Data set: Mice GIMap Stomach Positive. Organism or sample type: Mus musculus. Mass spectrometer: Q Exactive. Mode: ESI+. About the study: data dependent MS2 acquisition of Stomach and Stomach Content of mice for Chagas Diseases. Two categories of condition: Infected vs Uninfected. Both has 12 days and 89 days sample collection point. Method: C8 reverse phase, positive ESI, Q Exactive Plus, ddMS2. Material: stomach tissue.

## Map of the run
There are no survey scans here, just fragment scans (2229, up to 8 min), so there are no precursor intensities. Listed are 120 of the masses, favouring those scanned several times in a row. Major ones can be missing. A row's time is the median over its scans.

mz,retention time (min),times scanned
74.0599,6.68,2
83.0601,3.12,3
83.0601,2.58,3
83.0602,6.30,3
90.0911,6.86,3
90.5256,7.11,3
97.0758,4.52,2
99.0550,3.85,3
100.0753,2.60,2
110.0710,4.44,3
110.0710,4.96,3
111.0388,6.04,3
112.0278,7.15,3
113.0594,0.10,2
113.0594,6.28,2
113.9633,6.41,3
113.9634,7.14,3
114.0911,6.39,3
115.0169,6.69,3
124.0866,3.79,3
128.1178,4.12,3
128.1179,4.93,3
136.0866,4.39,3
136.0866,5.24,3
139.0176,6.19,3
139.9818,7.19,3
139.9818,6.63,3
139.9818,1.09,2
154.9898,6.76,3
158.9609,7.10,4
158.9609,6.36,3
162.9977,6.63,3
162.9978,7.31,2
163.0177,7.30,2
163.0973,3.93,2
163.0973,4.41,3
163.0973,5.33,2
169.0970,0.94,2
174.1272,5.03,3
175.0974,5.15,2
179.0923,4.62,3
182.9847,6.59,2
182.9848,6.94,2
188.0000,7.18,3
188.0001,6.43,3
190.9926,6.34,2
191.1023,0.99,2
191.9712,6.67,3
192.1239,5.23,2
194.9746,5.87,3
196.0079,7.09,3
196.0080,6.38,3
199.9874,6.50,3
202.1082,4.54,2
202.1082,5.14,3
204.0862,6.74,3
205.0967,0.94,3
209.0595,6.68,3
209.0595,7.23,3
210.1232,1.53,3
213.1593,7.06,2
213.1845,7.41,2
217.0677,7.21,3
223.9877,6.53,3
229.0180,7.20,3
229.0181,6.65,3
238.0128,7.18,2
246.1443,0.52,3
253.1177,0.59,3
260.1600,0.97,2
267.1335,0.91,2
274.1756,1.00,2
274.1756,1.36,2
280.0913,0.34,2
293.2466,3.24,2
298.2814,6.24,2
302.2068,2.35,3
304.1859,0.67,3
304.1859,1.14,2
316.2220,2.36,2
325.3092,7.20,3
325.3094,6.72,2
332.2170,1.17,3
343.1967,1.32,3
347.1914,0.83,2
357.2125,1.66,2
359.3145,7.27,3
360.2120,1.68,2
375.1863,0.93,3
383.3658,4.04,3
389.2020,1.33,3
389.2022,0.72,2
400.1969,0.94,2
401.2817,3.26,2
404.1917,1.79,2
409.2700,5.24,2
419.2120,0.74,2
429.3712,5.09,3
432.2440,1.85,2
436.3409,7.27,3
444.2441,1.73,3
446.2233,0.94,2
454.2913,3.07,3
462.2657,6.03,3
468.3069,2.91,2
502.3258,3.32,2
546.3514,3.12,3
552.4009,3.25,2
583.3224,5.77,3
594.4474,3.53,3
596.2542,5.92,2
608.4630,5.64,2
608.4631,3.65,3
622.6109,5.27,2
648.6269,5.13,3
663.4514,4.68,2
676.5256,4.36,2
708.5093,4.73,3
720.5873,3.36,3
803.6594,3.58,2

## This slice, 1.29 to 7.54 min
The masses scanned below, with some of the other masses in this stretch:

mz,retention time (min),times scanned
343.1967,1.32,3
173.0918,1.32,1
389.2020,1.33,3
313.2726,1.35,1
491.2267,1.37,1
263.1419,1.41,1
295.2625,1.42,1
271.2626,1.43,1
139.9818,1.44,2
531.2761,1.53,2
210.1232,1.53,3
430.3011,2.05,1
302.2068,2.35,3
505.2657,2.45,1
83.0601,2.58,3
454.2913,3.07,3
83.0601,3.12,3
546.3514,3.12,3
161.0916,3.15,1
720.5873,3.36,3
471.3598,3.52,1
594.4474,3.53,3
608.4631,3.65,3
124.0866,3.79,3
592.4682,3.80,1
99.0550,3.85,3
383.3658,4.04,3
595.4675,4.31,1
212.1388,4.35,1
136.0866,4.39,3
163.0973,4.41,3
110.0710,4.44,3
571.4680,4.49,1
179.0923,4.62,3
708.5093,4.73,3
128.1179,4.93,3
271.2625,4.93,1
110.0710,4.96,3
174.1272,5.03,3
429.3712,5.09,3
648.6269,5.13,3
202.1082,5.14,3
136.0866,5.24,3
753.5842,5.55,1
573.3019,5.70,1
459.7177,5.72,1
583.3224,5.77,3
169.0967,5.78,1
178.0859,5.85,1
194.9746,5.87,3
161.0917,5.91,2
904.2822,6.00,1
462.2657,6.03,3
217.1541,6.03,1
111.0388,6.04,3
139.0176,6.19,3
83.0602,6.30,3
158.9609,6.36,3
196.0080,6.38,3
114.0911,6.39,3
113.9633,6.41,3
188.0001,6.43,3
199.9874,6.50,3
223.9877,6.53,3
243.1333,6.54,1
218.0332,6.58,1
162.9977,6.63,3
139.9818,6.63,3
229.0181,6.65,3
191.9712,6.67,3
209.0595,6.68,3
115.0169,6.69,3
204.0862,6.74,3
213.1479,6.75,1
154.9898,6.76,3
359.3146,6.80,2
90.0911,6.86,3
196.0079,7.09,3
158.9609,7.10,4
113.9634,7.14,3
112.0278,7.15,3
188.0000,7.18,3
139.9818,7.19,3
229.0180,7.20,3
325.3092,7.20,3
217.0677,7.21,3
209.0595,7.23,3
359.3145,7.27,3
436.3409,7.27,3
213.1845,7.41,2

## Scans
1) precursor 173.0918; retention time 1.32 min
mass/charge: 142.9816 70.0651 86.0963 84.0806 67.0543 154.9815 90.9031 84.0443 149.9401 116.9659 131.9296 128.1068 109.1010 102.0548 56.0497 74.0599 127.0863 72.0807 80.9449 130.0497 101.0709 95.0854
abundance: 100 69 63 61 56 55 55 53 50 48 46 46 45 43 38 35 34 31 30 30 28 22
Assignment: Ion C7H13N2O3+, likely [M+H]+ of C7H12N2O3; structure open.
Peak assignments:
m/z 56.0497 C3H6N+ loss of C4H7NO3
m/z 67.0543 C5H7+ loss of C2H6N2O3
m/z 70.0651 C4H8N+ loss of C3H5NO3
m/z 72.0807 C4H10N+ loss of C3H3NO3
m/z 74.0599 C3H8NO+ loss of C4H5NO2
m/z 84.0443 C4H6NO+ loss of C3H7NO2
m/z 84.0806 C5H10N+ loss of C2H3NO3
m/z 86.0963 C5H12N+ loss of C2HNO3
m/z 101.0709 C4H9N2O+ loss of C3H4O2
m/z 102.0548 C4H8NO2+ loss of C3H5NO
m/z 127.0863 C6H11N2O+ loss of CH2O2
m/z 130.0497 C5H8NO3+ loss of C2H5N

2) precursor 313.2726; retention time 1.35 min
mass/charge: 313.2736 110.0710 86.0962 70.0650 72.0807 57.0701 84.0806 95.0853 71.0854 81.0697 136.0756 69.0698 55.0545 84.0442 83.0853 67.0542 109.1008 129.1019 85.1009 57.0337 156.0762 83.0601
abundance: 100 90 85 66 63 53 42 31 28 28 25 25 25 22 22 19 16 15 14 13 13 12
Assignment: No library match. No confident formula. Low-mass fragments fit 110.0710 C5H8N3+, 109.1008 C8H13+, 95.0853 C7H11+, 86.0962 C5H12N+, 85.1009 C6H13+, 84.0806 C5H10N+, 84.0442 C4H6NO+, 83.0853 C6H11+, 83.0601 C4H7N2+, 81.0697 C6H9+, 72.0807 C4H10N+, 71.0854 C5H11+, 70.0650 C4H8N+, 69.0698 C5H9+, 67.0542 C5H7+, 57.0701 C4H9+, 57.0337 C3H5O+, 55.0545 C4H7+. Commonly read as 110.0710 (histidine immonium), 86.0962 (leucine or isoleucine immonium), 84.0806 (lysine or pipecolate immonium), though other structures fit.

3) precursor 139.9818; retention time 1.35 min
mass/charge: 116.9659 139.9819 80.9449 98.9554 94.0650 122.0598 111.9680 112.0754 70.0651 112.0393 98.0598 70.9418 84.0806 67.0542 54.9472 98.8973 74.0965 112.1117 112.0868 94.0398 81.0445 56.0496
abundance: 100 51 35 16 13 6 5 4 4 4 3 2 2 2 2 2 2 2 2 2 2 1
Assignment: Reads as inorganic or metal-containing ion.

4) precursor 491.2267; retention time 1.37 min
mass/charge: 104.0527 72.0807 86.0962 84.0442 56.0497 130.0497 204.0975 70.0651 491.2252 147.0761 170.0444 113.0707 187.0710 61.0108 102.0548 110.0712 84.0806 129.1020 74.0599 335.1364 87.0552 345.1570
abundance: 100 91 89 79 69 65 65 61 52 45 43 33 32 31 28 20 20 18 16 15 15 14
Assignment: Ion C19H35N6O7S+, likely [M+H]+ of C19H34N6O7S; structure open. Class: Polypeptides.
Candidates for C19H34N6O7S [M+H]+, with the chance of each:
CSCCC(NC(=O)CNC(=O)C(N)C(C)C)C(=O)NCC(=O)NC(CCC(N)=O)C(=O)O, p=12%
CSCCC(NC(=O)C(NC(=O)CN)C(C)C)C(=O)NCC(=O)NC(CCC(N)=O)C(=O)O (in silico), p=7%
none of these, p=81%
Peak assignments:
m/z 56.0497 C3H6N+
m/z 61.0108 C2H5S+
m/z 70.0651 C4H8N+
m/z 72.0807 C4H10N+
m/z 74.0599 C3H8NO+
m/z 84.0442 C4H6NO+
m/z 84.0806 C5H10N+
m/z 86.0962 C5H12N+
m/z 87.0552 C3H7N2O+
m/z 102.0548 C4H8NO2+
m/z 104.0527 C4H10NS+
m/z 110.0712 C5H8N3+
m/z 113.0707 C5H9N2O+
m/z 129.1020 C6H13N2O+
m/z 130.0497 C5H8NO3+
m/z 147.0761 C5H11N2O3+
m/z 170.0444 C7H8NO4+
m/z 187.0710 C7H11N2O4+
m/z 204.0975 C7H14N3O4+
m/z 335.1364 C12H23N4O5S+ loss of C7H12N2O2
m/z 491.2252 C19H35N6O7S+ (precursor)

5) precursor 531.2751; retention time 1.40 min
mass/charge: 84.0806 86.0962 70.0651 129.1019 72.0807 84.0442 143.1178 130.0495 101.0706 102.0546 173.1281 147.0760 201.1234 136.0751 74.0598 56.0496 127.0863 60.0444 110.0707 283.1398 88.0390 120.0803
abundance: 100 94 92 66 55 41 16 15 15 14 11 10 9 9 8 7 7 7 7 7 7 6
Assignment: Tentative composition C22H39N6O9+. Another ion of the same compound would help confirm this.
Peak assignments:
m/z 56.0496 C3H6N+
m/z 60.0444 C2H6NO+
m/z 70.0651 C4H8N+
m/z 72.0807 C4H10N+
m/z 74.0598 C3H8NO+
m/z 84.0442 C4H6NO+
m/z 84.0806 C5H10N+
m/z 86.0962 C5H12N+
m/z 88.0390 C3H6NO2+
m/z 101.0706 C4H9N2O+
m/z 102.0546 C4H8NO2+
m/z 110.0707 C5H8N3+
m/z 120.0803 C8H10N+
m/z 127.0863 C6H11N2O+
m/z 129.1019 C6H13N2O+
m/z 130.0495 C5H8NO3+
m/z 136.0751 C8H10NO+
m/z 143.1178 C7H15N2O+
m/z 147.0760 C5H11N2O3+
m/z 173.1281 C8H17N2O2+
m/z 201.1234 C9H17N2O3+
m/z 283.1398 C12H19N4O4+

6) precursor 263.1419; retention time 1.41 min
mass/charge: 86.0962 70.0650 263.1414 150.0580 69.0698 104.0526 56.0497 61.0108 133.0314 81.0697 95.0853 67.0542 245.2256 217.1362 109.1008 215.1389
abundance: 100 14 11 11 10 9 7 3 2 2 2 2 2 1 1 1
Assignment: Ion C11H23N2O3S+, likely [M+H]+ of C11H22N2O3S; structure open. Class: Carboxylic acids and derivatives.
Candidates for C11H22N2O3S [M+H]+, with the chance of each:
Leu-met, CSCCC(NC(=O)C(N)CC(C)C)C(=O)O, p=17%
H-Ile-Met-OH, CCC(C)C(N)C(=O)NC(CCSC)C(=O)O, p=7%
none of these, p=76%
Peak assignments:
m/z 56.0497 C3H6N+
m/z 69.0698 C5H9+ loss of C6H14N2O3S
m/z 70.0650 C4H8N+ loss of C7H15NO3S
m/z 86.0962 C5H12N+ loss of C6H11NO3S
m/z 104.0526 C4H10NS+ loss of C7H13NO3
m/z 150.0580 C5H12NO2S+ loss of C6H11NO
m/z 263.1414 C11H23N2O3S+ (precursor)

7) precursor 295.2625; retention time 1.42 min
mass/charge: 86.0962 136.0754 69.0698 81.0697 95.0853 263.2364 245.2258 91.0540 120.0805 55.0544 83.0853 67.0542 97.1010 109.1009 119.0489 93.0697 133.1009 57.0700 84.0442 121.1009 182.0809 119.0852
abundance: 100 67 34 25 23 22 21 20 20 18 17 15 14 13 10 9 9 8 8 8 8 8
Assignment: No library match. No confident formula. Mass differences fit CH4O to 263.2364. Low-mass fragments fit 121.1009 C9H13+, 109.1009 C8H13+, 97.1010 C7H13+, 95.0853 C7H11+, 93.0697 C7H9+, 91.0540 C7H7+, 86.0962 C5H12N+, 84.0442 C4H6NO+, 83.0853 C6H11+, 81.0697 C6H9+, 69.0698 C5H9+, 67.0542 C5H7+, 57.0700 C4H9+, 55.0544 C4H7+. Commonly read as 91.0540 (benzyl or tropylium), 86.0962 (leucine or isoleucine immonium), though other structures fit.

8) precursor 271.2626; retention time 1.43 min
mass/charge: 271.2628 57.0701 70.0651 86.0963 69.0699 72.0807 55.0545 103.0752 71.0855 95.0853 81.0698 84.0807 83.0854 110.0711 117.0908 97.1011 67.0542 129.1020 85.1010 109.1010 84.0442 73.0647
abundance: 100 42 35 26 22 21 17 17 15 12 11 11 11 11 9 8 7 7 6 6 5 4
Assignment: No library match. No confident formula. Low-mass fragments fit 117.0908 C6H13O2+, 103.0752 C5H11O2+, 97.1011 C7H13+, 85.1010 C6H13+, 83.0854 C6H11+, 73.0647 C4H9O+, 71.0855 C5H11+, 70.0651 C4H8N+, 69.0699 C5H9+, 67.0542 C5H7+, 57.0701 C4H9+, 55.0545 C4H7+. Commonly read as 70.0651 (proline immonium), though other structures fit.

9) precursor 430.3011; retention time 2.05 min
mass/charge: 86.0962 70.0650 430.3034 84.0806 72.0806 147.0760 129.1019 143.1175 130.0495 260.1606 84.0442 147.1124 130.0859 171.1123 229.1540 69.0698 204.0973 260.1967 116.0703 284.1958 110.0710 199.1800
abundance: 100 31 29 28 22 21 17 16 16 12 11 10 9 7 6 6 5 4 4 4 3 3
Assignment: Tentatively CCC(C)C(N)C(=O)NC(C(=O)NC(C)C(=O)NC(CCCCN)C(=O)O)C(C)C or a related isomer (C20H39N5O5, [M+H]+).
Peak assignments:
m/z 69.0698 C5H9+
m/z 70.0650 C4H8N+
m/z 72.0806 C4H10N+
m/z 84.0442 C4H6NO+
m/z 84.0806 C5H10N+
m/z 86.0962 C5H12N+
m/z 129.1019 C6H13N2O+
m/z 130.0495 C5H8NO3+
m/z 130.0859 C6H12NO2+
m/z 143.1175 C7H15N2O+
m/z 147.0760 C5H11N2O3+
m/z 147.1124 C6H15N2O2+
m/z 171.1123 C8H15N2O2+
m/z 204.0973 C7H14N3O4+
m/z 229.1540 C11H21N2O3+
m/z 260.1606 C11H22N3O4+ loss of C9H18N2O
m/z 260.1967 C12H26N3O3+ loss of C8H14N2O2
m/z 430.3034 C20H40N5O5+ (precursor)

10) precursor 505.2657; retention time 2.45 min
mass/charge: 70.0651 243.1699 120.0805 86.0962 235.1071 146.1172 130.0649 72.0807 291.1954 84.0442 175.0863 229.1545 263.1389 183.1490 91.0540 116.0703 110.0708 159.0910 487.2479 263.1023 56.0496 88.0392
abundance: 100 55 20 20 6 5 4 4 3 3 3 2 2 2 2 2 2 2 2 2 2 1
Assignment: Tentative composition C25H37N4O7+. This scan alone may not settle the call.
Peak assignments:
m/z 70.0651 C4H8N+
m/z 86.0962 C5H12N+
m/z 120.0805 C8H10N+
m/z 130.0649 C9H8N+
m/z 146.1172 C7H16NO2+
m/z 235.1071 C12H15N2O3+
m/z 243.1699 C12H23N2O3+

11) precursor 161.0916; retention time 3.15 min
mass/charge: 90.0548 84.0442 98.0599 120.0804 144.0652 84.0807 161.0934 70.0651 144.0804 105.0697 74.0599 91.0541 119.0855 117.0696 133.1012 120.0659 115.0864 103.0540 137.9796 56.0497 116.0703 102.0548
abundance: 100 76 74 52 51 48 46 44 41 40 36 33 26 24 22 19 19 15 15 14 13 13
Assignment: Ion C6H13N2O3+, likely [M+H]+ of C6H12N2O3; structure open. Class: Carboxylic acids and derivatives.
Candidates for C6H12N2O3 [M+H]+, with the chance of each:
N5-methylglutamine, CNC(=O)CCC(N)C(=O)O, p=16%
beta-Ala-Ala, CC(NC(=O)CCN)C(=O)O, p=4%
none of these, p=80%
Peak assignments:
m/z 56.0497 C3H6N+ loss of C3H7NO3
m/z 70.0651 C4H8N+ loss of C2H5NO3
m/z 74.0599 C3H8NO+ loss of C3H5NO2
m/z 84.0442 C4H6NO+ loss of C2H7NO2
m/z 84.0807 C5H10N+ loss of CH3NO3
m/z 90.0548 C3H8NO2+ loss of C3H5NO
m/z 98.0599 C5H8NO+ loss of CH5NO2
m/z 102.0548 C4H8NO2+ loss of C2H5NO
m/z 115.0864 C5H11N2O+ loss of CH2O2
m/z 116.0703 C5H10NO2+ loss of CH3NO
m/z 120.0659 C4H10NO3+ loss of C2H3N
m/z 144.0652 C6H10NO3+ loss of NH3
m/z 161.0934 C6H13N2O3+ (precursor)

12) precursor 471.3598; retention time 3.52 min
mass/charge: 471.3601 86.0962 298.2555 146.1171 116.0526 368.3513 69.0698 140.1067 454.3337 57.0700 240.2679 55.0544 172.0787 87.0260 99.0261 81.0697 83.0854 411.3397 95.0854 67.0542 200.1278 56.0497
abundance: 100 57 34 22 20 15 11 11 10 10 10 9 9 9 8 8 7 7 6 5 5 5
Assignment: Tentative composition C26H51N2O3S+.
Peak assignments:
m/z 55.0544 C4H7+
m/z 56.0497 C3H6N+
m/z 57.0700 C4H9+
m/z 67.0542 C5H7+
m/z 69.0698 C5H9+
m/z 81.0697 C6H9+
m/z 83.0854 C6H11+
m/z 86.0962 C5H12N+
m/z 87.0260 C4H7S+
m/z 95.0854 C7H11+
m/z 99.0261 C5H7S+
m/z 116.0526 C5H10NS+
m/z 140.1067 C8H14NO+
m/z 146.1171 C7H16NO2+
m/z 172.0787 C8H14NOS+
m/z 200.1278 C10H18NO3+
m/z 240.2679 C16H34N+
m/z 298.2555 C18H36NS+ loss of C8H15NO3
m/z 368.3513 C23H46NO2+ loss of C3H5NOS
m/z 411.3397 C24H47N2OS+ loss of C2H4O2
m/z 454.3337 C26H48NO3S+ loss of NH3
m/z 471.3601 C26H51N2O3S+ (precursor)

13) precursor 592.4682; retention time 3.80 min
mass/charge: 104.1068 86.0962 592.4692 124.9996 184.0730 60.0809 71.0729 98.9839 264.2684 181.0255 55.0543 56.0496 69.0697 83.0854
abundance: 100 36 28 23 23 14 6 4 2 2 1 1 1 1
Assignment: LPC O-24:1, C32H66NO6P, [M+H]+ (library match). Compound class: ether lysophosphatidylcholine.
Peak assignments:
m/z 86.0962 C5H12N+
m/z 104.1068 C5H14NO+
m/z 124.9996 C2H6O4P+
m/z 181.0255 C5H10O5P+
m/z 184.0730 C5H15NO4P+
m/z 592.4692 C32H67NO6P+ (precursor)

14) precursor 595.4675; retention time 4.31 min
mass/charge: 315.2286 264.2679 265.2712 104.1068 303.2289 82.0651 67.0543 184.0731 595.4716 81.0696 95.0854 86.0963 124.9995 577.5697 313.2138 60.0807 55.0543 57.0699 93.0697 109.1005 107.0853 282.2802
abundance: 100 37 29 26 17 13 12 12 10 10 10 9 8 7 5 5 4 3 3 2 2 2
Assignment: Tentatively CCCCCC=CCC=CCCCCCCCC(=O)OC(C=CCC=CCCCCCC)CCCCCCC(=O)O or a related isomer (C37H64O4, [M+Na]+).
Peak assignments:
m/z 55.0543 C4H7+
m/z 67.0543 C5H7+
m/z 81.0696 C6H9+
m/z 95.0854 C7H11+
m/z 303.2289 C18H32NaO2+
m/z 313.2138 C19H30NaO2+
m/z 315.2286 C19H32NaO2+
m/z 595.4716 C37H64NaO4+ (precursor)

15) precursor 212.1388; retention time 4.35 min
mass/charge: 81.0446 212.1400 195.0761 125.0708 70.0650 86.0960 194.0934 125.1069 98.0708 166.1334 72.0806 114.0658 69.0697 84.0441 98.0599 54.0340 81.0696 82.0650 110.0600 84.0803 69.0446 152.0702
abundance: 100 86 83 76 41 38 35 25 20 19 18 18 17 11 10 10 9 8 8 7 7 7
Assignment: Ion C10H18N3O2+, likely [M+H]+ of C10H17N3O2; structure open. Class: Carboxylic acids and derivatives.
Peak assignments:
m/z 54.0340 C3H4N+ loss of C7H14N2O2
m/z 69.0446 C3H5N2+ loss of C7H13NO2
m/z 69.0697 C5H9+ loss of C5H9N3O2
m/z 70.0650 C4H8N+ loss of C6H10N2O2
m/z 72.0806 C4H10N+ loss of C6H8N2O2
m/z 81.0446 C4H5N2+ loss of C6H13NO2
m/z 81.0696 C6H9+ loss of C4H9N3O2
m/z 82.0650 C5H8N+ loss of C5H10N2O2
m/z 84.0441 C4H6NO+ loss of C6H12N2O
m/z 84.0803 C5H10N+ loss of C5H8N2O2
m/z 86.0960 C5H12N+ loss of C5H6N2O2
m/z 98.0599 C5H8NO+ loss of C5H10N2O
m/z 98.0708 C4H8N3+ loss of C6H10O2
m/z 110.0600 C6H8NO+ loss of C4H10N2O
m/z 114.0658 C4H8N3O+ loss of C6H10O
m/z 125.0708 C6H9N2O+ loss of C4H9NO
m/z 125.1069 C7H13N2+ loss of C3H5NO2
m/z 152.0702 C8H10NO2+ loss of C2H8N2
m/z 166.1334 C9H16N3+ loss of CH2O2
m/z 212.1400 C10H18N3O2+ (precursor)

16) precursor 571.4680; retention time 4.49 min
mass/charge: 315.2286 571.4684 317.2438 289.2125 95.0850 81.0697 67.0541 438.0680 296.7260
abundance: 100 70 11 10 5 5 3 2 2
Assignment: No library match. Formula candidates: C35H64NaO4+, score 0.15. Low-mass fragments fit 95.0850 C7H11+, 81.0697 C6H9+.

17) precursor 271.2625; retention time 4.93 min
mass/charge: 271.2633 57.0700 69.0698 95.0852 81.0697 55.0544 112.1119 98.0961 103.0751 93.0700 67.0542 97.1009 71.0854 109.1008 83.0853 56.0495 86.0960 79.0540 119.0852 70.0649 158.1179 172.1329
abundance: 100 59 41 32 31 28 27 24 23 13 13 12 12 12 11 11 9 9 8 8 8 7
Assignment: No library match. No confident formula. Low-mass fragments fit 103.0751 C5H11O2+, 97.1009 C7H13+, 83.0853 C6H11+, 71.0854 C5H11+, 70.0649 C4H8N+, 69.0698 C5H9+, 67.0542 C5H7+, 57.0700 C4H9+, 56.0495 C3H6N+, 55.0544 C4H7+.

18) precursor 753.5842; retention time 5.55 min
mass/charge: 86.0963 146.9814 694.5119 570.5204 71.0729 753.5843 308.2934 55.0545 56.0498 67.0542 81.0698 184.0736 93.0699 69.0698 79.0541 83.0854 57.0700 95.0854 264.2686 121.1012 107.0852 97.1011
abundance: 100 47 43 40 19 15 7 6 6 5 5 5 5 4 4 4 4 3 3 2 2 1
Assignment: [M+Na]+ of SM 36:1;O2, C41H83N2O6P.
Peak assignments:
m/z 55.0545 C4H7+
m/z 56.0498 C3H6N+
m/z 67.0542 C5H7+
m/z 69.0698 C5H9+
m/z 79.0541 C6H7+
m/z 81.0698 C6H9+
m/z 86.0963 C5H12N+
m/z 93.0699 C7H9+
m/z 146.9814 C2H5NaO4P+
m/z 308.2934 C20H38NO+
m/z 570.5204 C36H69NNaO2+ loss of C5H14NO4P
m/z 694.5119 C38H74NNaO6P+ loss of C3H9N
m/z 753.5843 C41H83N2NaO6P+ (precursor)

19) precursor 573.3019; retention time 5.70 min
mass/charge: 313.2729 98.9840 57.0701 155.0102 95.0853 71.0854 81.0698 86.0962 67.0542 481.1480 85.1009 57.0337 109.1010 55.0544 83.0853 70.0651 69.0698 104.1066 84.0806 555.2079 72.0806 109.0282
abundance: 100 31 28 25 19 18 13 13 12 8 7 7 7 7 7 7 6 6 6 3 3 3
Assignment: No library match. No confident formula. Low-mass fragments fit 109.1010 C8H13+, 104.1066 C5H14NO+, 95.0853 C7H11+, 86.0962 C5H12N+, 85.1009 C6H13+, 84.0806 C5H10N+, 83.0853 C6H11+, 81.0698 C6H9+, 71.0854 C5H11+, 70.0651 C4H8N+, 69.0698 C5H9+, 67.0542 C5H7+, 57.0701 C4H9+, 57.0337 C3H5O+, 55.0544 C4H7+.

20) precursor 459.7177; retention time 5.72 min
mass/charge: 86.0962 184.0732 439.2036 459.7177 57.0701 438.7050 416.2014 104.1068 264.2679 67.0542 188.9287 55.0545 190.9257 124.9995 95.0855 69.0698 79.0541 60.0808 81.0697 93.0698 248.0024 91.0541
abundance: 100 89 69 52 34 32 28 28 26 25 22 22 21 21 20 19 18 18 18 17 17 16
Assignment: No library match. No confident formula. Low-mass fragments fit 104.1068 C5H14NO+, 95.0855 C7H11+, 93.0698 C7H9+, 91.0541 C7H7+, 86.0962 C5H12N+, 81.0697 C6H9+, 79.0541 C6H7+, 69.0698 C5H9+, 67.0542 C5H7+, 60.0808 C3H10N+, 57.0701 C4H9+, 55.0545 C4H7+. Commonly read as 104.1068 (choline), 91.0541 (benzyl or tropylium), though other structures fit.

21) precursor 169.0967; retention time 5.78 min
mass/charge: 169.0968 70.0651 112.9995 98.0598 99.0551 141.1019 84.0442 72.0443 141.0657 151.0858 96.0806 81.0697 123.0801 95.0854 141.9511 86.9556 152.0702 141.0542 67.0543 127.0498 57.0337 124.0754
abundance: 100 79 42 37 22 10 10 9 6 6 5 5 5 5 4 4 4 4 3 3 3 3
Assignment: Ion C8H13N2O2+, likely [M+H]+ of C8H12N2O2; structure open.
Candidates for C8H12N2O2 [M+H]+, with the chance of each:
Cyclo(-Ala-Pro), CC1N=C(O)C2CCCN2C1=O, p=38%
3-methyl-6-prop-2-enylpiperazine-2,5-dione, C=CCC1NC(=O)C(C)NC1=O, p=3%
none of these, p=59%
Peak assignments:
m/z 57.0337 C3H5O+ loss of C5H8N2O
m/z 67.0543 C5H7+ loss of C3H6N2O2
m/z 70.0651 C4H8N+ loss of C4H5NO2
m/z 72.0443 C3H6NO+ loss of C5H7NO
m/z 81.0697 C6H9+ loss of C2H4N2O2
m/z 84.0442 C4H6NO+ loss of C4H7NO
m/z 95.0854 C7H11+ loss of CH2N2O2
m/z 96.0806 C6H10N+ loss of C2H3NO2
m/z 98.0598 C5H8NO+ loss of C3H5NO
m/z 99.0551 C4H7N2O+ loss of C4H6O
m/z 124.0754 C7H10NO+ loss of CH3NO
m/z 127.0498 C5H7N2O2+ loss of C3H6
m/z 141.0657 C6H9N2O2+ loss of C2H4
m/z 141.1019 C7H13N2O+ loss of CO
m/z 151.0858 C8H11N2O+ loss of H2O
m/z 152.0702 C8H10NO2+ loss of NH3
m/z 169.0968 C8H13N2O2+ (precursor)

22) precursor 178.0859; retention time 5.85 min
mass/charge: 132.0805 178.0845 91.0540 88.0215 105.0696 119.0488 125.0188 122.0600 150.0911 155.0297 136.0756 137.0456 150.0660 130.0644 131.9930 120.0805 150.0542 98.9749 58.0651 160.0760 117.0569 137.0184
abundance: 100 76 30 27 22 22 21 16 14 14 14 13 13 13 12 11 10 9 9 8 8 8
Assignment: Ion formula C10H12NO2+; adduct and structure open.
Peak assignments:
m/z 58.0651 C3H8N+ loss of C7H4O2
m/z 91.0540 C7H7+ loss of C3H5NO2
m/z 105.0696 C8H9+ loss of C2H3NO2
m/z 119.0488 C8H7O+ loss of C2H5NO
m/z 120.0805 C8H10N+ loss of C2H2O2
m/z 122.0600 C7H8NO+ loss of C3H4O
m/z 130.0644 C9H8N+ loss of CH4O2
m/z 132.0805 C9H10N+ loss of CH2O2
m/z 136.0756 C8H10NO+ loss of C2H2O
m/z 150.0542 C8H8NO2+ loss of C2H4
m/z 150.0911 C9H12NO+ loss of CO
m/z 160.0760 C10H10NO+ loss of H2O
m/z 178.0845 C10H12NO2+ (precursor)

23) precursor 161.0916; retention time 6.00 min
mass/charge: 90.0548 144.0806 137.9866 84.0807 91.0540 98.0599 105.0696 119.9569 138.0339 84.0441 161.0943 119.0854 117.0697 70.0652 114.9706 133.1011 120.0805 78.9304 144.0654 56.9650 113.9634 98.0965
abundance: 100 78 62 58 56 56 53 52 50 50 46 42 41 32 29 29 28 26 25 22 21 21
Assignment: Ion C6H13N2O3+, likely [M+H]+ of C6H12N2O3; structure open.

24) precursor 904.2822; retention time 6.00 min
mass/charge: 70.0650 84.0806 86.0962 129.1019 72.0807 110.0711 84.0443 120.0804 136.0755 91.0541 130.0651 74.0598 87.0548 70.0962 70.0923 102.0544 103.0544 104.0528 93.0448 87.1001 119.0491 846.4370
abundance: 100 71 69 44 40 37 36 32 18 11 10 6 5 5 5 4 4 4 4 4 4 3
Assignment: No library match. No confident formula. Low-mass fragments fit 136.0755 C8H10NO+, 130.0651 C9H8N+, 129.1019 C6H13N2O+, 120.0804 C8H10N+, 110.0711 C5H8N3+, 91.0541 C7H7+, 87.0548 C3H7N2O+, 86.0962 C5H12N+, 84.0806 C5H10N+, 84.0443 C4H6NO+, 74.0598 C3H8NO+, 72.0807 C4H10N+, 70.0650 C4H8N+. Commonly read as 136.0755 (tyrosine immonium), 120.0804 (phenylalanine immonium), 110.0711 (histidine immonium), though other structures fit.

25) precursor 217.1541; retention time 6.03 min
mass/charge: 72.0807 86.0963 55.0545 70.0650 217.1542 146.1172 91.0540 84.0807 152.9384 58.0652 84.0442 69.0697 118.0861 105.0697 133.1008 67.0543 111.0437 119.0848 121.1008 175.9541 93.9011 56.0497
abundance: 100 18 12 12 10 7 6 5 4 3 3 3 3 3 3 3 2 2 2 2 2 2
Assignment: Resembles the [M+H]+ spectrum of ValylIsoleucine (CCC(C)C(NC(=O)C(N)C(C)C)C(=O)O, m/z 231.1703); the precursor differs by -CH2. That gives C10H20N2O3 ([M+H]+). The link is tentative.
Peak assignments:
m/z 55.0545 C4H7+ loss of C6H14N2O3
m/z 56.0497 C3H6N+ loss of C7H15NO3
m/z 58.0652 C3H8N+ loss of C7H13NO3
m/z 70.0650 C4H8N+ loss of C6H13NO3
m/z 72.0807 C4H10N+ loss of C6H11NO3
m/z 84.0807 C5H10N+ loss of C5H11NO3
m/z 86.0963 C5H12N+ loss of C5H9NO3
m/z 118.0861 C5H12NO2+ loss of C5H9NO
m/z 217.1542 C10H21N2O3+ (precursor)

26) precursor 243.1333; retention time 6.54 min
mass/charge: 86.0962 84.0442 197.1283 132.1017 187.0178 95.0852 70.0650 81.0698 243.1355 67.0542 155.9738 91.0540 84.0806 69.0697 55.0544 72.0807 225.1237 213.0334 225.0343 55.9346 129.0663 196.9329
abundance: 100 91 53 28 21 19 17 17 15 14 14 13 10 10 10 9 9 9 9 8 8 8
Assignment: Ion C11H19N2O4+, likely [M+H]+ of C11H18N2O4; structure open.
Candidates for C11H18N2O4 [M+H]+, with the chance of each:
CC(C)CC1NC(=O)C(CCC(=O)O)NC1=O, p=6%
3-(5-butan-2-yl-3,6-dioxopiperazin-2-yl)propanoic acid, CCC(C)C1NC(=O)C(CCC(=O)O)NC1=O, p=5%
Pyroglutamylleucine, CC(C)CC(NC(=O)C1CCC(=O)N1)C(=O)O, p=5%
PyroglutamylIsoleucine, CCC(C)C(NC(=O)C1CCC(=O)N1)C(=O)O, p=4%
none of these, p=80%
Peak assignments:
m/z 55.0544 C4H7+ loss of C7H12N2O4
m/z 67.0542 C5H7+ loss of C6H12N2O4
m/z 69.0697 C5H9+ loss of C6H10N2O4
m/z 70.0650 C4H8N+ loss of C7H11NO4
m/z 72.0807 C4H10N+ loss of C7H9NO4
m/z 81.0698 C6H9+ loss of C5H10N2O4
m/z 84.0442 C4H6NO+ loss of C7H13NO3
m/z 84.0806 C5H10N+ loss of C6H9NO4
m/z 86.0962 C5H12N+ loss of C6H7NO4
m/z 91.0540 C7H7+ loss of C4H12N2O4
m/z 95.0852 C7H11+ loss of C4H8N2O4
m/z 129.0663 C5H9N2O2+ loss of C6H10O2
m/z 132.1017 C6H14NO2+ loss of C5H5NO2
m/z 197.1283 C10H17N2O2+ loss of CH2O2
m/z 225.1237 C11H17N2O3+ loss of H2O
m/z 243.1355 C11H19N2O4+ (precursor)

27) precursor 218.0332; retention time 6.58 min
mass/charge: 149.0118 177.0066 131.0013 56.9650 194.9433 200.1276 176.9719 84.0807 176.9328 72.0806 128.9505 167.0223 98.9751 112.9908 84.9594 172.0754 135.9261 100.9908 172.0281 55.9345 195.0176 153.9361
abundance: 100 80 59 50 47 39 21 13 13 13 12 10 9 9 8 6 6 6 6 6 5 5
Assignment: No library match. Formula candidates: C4H14NO5P2+, score 0.13.

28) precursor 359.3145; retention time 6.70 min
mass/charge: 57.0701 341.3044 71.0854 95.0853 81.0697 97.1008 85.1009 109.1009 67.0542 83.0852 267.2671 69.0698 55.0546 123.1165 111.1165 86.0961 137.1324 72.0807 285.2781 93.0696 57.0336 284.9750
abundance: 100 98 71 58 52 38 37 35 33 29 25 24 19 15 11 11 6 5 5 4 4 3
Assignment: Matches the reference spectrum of MG 18:0: C21H42O4, ion [M+H]+. (monoacylglycerol).
Peak assignments:
m/z 55.0546 C4H7+
m/z 57.0336 C3H5O+
m/z 57.0701 C4H9+
m/z 67.0542 C5H7+
m/z 69.0698 C5H9+
m/z 71.0854 C5H11+
m/z 81.0697 C6H9+
m/z 83.0852 C6H11+
m/z 85.1009 C6H13+
m/z 95.0853 C7H11+
m/z 97.1008 C7H13+
m/z 109.1009 C8H13+
m/z 111.1165 C8H15+
m/z 123.1165 C9H15+
m/z 137.1324 C10H17+
m/z 267.2671 C18H35O+ loss of C3H8O3
m/z 285.2781 C18H37O2+ loss of C3H6O2
m/z 341.3044 C21H41O3+ loss of H2O

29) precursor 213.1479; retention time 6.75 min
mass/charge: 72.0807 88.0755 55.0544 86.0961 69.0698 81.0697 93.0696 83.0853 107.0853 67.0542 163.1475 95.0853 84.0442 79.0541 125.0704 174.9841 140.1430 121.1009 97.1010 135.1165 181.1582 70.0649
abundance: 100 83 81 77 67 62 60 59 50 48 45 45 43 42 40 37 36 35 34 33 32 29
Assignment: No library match. No confident formula. Low-mass fragments fit 163.1475 C12H19+, 140.1430 C9H18N+, 135.1165 C10H15+, 121.1009 C9H13+, 107.0853 C8H11+, 97.1010 C7H13+, 95.0853 C7H11+, 93.0696 C7H9+, 83.0853 C6H11+, 81.0697 C6H9+, 79.0541 C6H7+, 69.0698 C5H9+, 67.0542 C5H7+, 55.0544 C4H7+.

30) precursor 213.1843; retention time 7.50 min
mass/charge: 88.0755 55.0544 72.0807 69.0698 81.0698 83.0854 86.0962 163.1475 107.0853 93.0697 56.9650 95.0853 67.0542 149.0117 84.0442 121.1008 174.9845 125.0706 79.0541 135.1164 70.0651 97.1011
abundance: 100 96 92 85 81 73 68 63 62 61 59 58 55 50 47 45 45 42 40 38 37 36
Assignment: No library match. No confident formula. Low-mass fragments fit 97.1011 C7H13+, 95.0853 C7H11+, 83.0854 C6H11+, 81.0698 C6H9+, 69.0698 C5H9+, 67.0542 C5H7+, 55.0544 C4H7+.

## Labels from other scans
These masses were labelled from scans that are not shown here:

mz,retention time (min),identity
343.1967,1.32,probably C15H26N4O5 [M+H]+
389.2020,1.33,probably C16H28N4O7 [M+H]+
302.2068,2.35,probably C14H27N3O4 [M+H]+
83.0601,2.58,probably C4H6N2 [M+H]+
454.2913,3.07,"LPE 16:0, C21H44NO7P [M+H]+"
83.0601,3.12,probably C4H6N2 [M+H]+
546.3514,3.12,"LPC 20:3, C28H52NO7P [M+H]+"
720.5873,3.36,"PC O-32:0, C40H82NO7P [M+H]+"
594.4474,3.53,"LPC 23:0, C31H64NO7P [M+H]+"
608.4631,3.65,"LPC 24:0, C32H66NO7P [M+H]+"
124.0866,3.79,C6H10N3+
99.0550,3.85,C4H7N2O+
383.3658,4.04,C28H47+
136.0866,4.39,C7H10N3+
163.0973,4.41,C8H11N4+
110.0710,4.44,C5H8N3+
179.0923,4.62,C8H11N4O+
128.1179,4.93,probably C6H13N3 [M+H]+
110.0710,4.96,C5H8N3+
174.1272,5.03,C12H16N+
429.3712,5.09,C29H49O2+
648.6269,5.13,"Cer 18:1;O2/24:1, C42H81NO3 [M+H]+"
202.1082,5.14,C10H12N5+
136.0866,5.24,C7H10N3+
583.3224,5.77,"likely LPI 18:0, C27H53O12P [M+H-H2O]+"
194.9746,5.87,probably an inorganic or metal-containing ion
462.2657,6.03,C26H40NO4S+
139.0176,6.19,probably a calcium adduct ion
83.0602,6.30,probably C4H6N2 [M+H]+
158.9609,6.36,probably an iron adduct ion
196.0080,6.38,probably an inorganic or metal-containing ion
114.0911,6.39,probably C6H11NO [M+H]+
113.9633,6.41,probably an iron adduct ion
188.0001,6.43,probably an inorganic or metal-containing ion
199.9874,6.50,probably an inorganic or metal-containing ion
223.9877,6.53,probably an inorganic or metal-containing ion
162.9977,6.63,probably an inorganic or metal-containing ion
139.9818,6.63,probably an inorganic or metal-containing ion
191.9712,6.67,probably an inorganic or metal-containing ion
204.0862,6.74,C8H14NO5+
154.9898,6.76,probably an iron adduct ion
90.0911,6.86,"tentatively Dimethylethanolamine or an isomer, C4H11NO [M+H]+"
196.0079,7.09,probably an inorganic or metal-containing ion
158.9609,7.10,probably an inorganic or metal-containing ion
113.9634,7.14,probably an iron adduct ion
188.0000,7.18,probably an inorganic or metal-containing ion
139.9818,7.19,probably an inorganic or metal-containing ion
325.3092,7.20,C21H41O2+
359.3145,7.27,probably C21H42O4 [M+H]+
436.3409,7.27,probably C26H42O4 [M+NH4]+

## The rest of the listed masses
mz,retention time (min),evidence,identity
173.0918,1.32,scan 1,probably C7H12N2O3 [M+H]+
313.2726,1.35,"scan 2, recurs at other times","unknown (perhaps background, or a peak's tail)"
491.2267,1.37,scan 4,probably C19H34N6O7S [M+H]+
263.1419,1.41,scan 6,probably C11H22N2O3S [M+H]+
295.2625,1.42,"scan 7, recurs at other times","unknown (perhaps background, or a peak's tail)"
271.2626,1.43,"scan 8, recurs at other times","unknown (perhaps background, or a peak's tail)"
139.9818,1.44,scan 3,probably an inorganic or metal-containing ion
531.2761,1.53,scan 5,tentatively C22H39N6O9+
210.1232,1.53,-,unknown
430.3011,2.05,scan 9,"tentatively CCC(C)C(N)C(=O)NC(C(=O)NC(C)C(=O)NC(CCCCN)C(=O)O)C(C)C or an isomer, C20H39N5O5 [M+H]+"
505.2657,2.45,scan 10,tentatively C25H37N4O7+
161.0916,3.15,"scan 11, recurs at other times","probably C6H12N2O3 [M+H]+ (perhaps background, or a peak's tail)"
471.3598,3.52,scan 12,tentatively C26H51N2O3S+
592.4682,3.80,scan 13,"putatively LPC O-24:1, C32H66NO6P [M+H]+"
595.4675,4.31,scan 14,"tentatively CCCCCC=CCC=CCCCCCCCC(=O)OC(C=CCC=CCCCCCC)CCCCCCC(=O)O or an isomer, C37H64O4 [M+Na]+"
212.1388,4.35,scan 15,probably C10H17N3O2 [M+H]+
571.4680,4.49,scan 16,unknown
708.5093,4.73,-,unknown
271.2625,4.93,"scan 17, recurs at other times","unknown (perhaps background, or a peak's tail)"
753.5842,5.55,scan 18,"SM 36:1;O2, C41H83N2O6P [M+Na]+"
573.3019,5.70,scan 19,unknown
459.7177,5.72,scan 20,unknown
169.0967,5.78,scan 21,probably C8H12N2O2 [M+H]+
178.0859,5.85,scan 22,C10H12NO2+
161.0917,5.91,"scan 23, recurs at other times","probably C6H12N2O3 [M+H]+ (perhaps background, or a peak's tail)"
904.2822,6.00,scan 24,unknown
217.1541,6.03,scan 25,probably C10H20N2O3 [M+H]+
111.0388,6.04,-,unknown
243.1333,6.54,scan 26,probably C11H18N2O4 [M+H]+
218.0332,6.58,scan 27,unknown
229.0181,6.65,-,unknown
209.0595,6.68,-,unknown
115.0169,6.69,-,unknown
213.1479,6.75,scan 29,unknown
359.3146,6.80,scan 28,"putatively MG 18:0, C21H42O4 [M+H]+"
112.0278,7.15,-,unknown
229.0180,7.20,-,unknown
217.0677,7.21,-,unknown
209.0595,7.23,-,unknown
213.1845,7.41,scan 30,unknown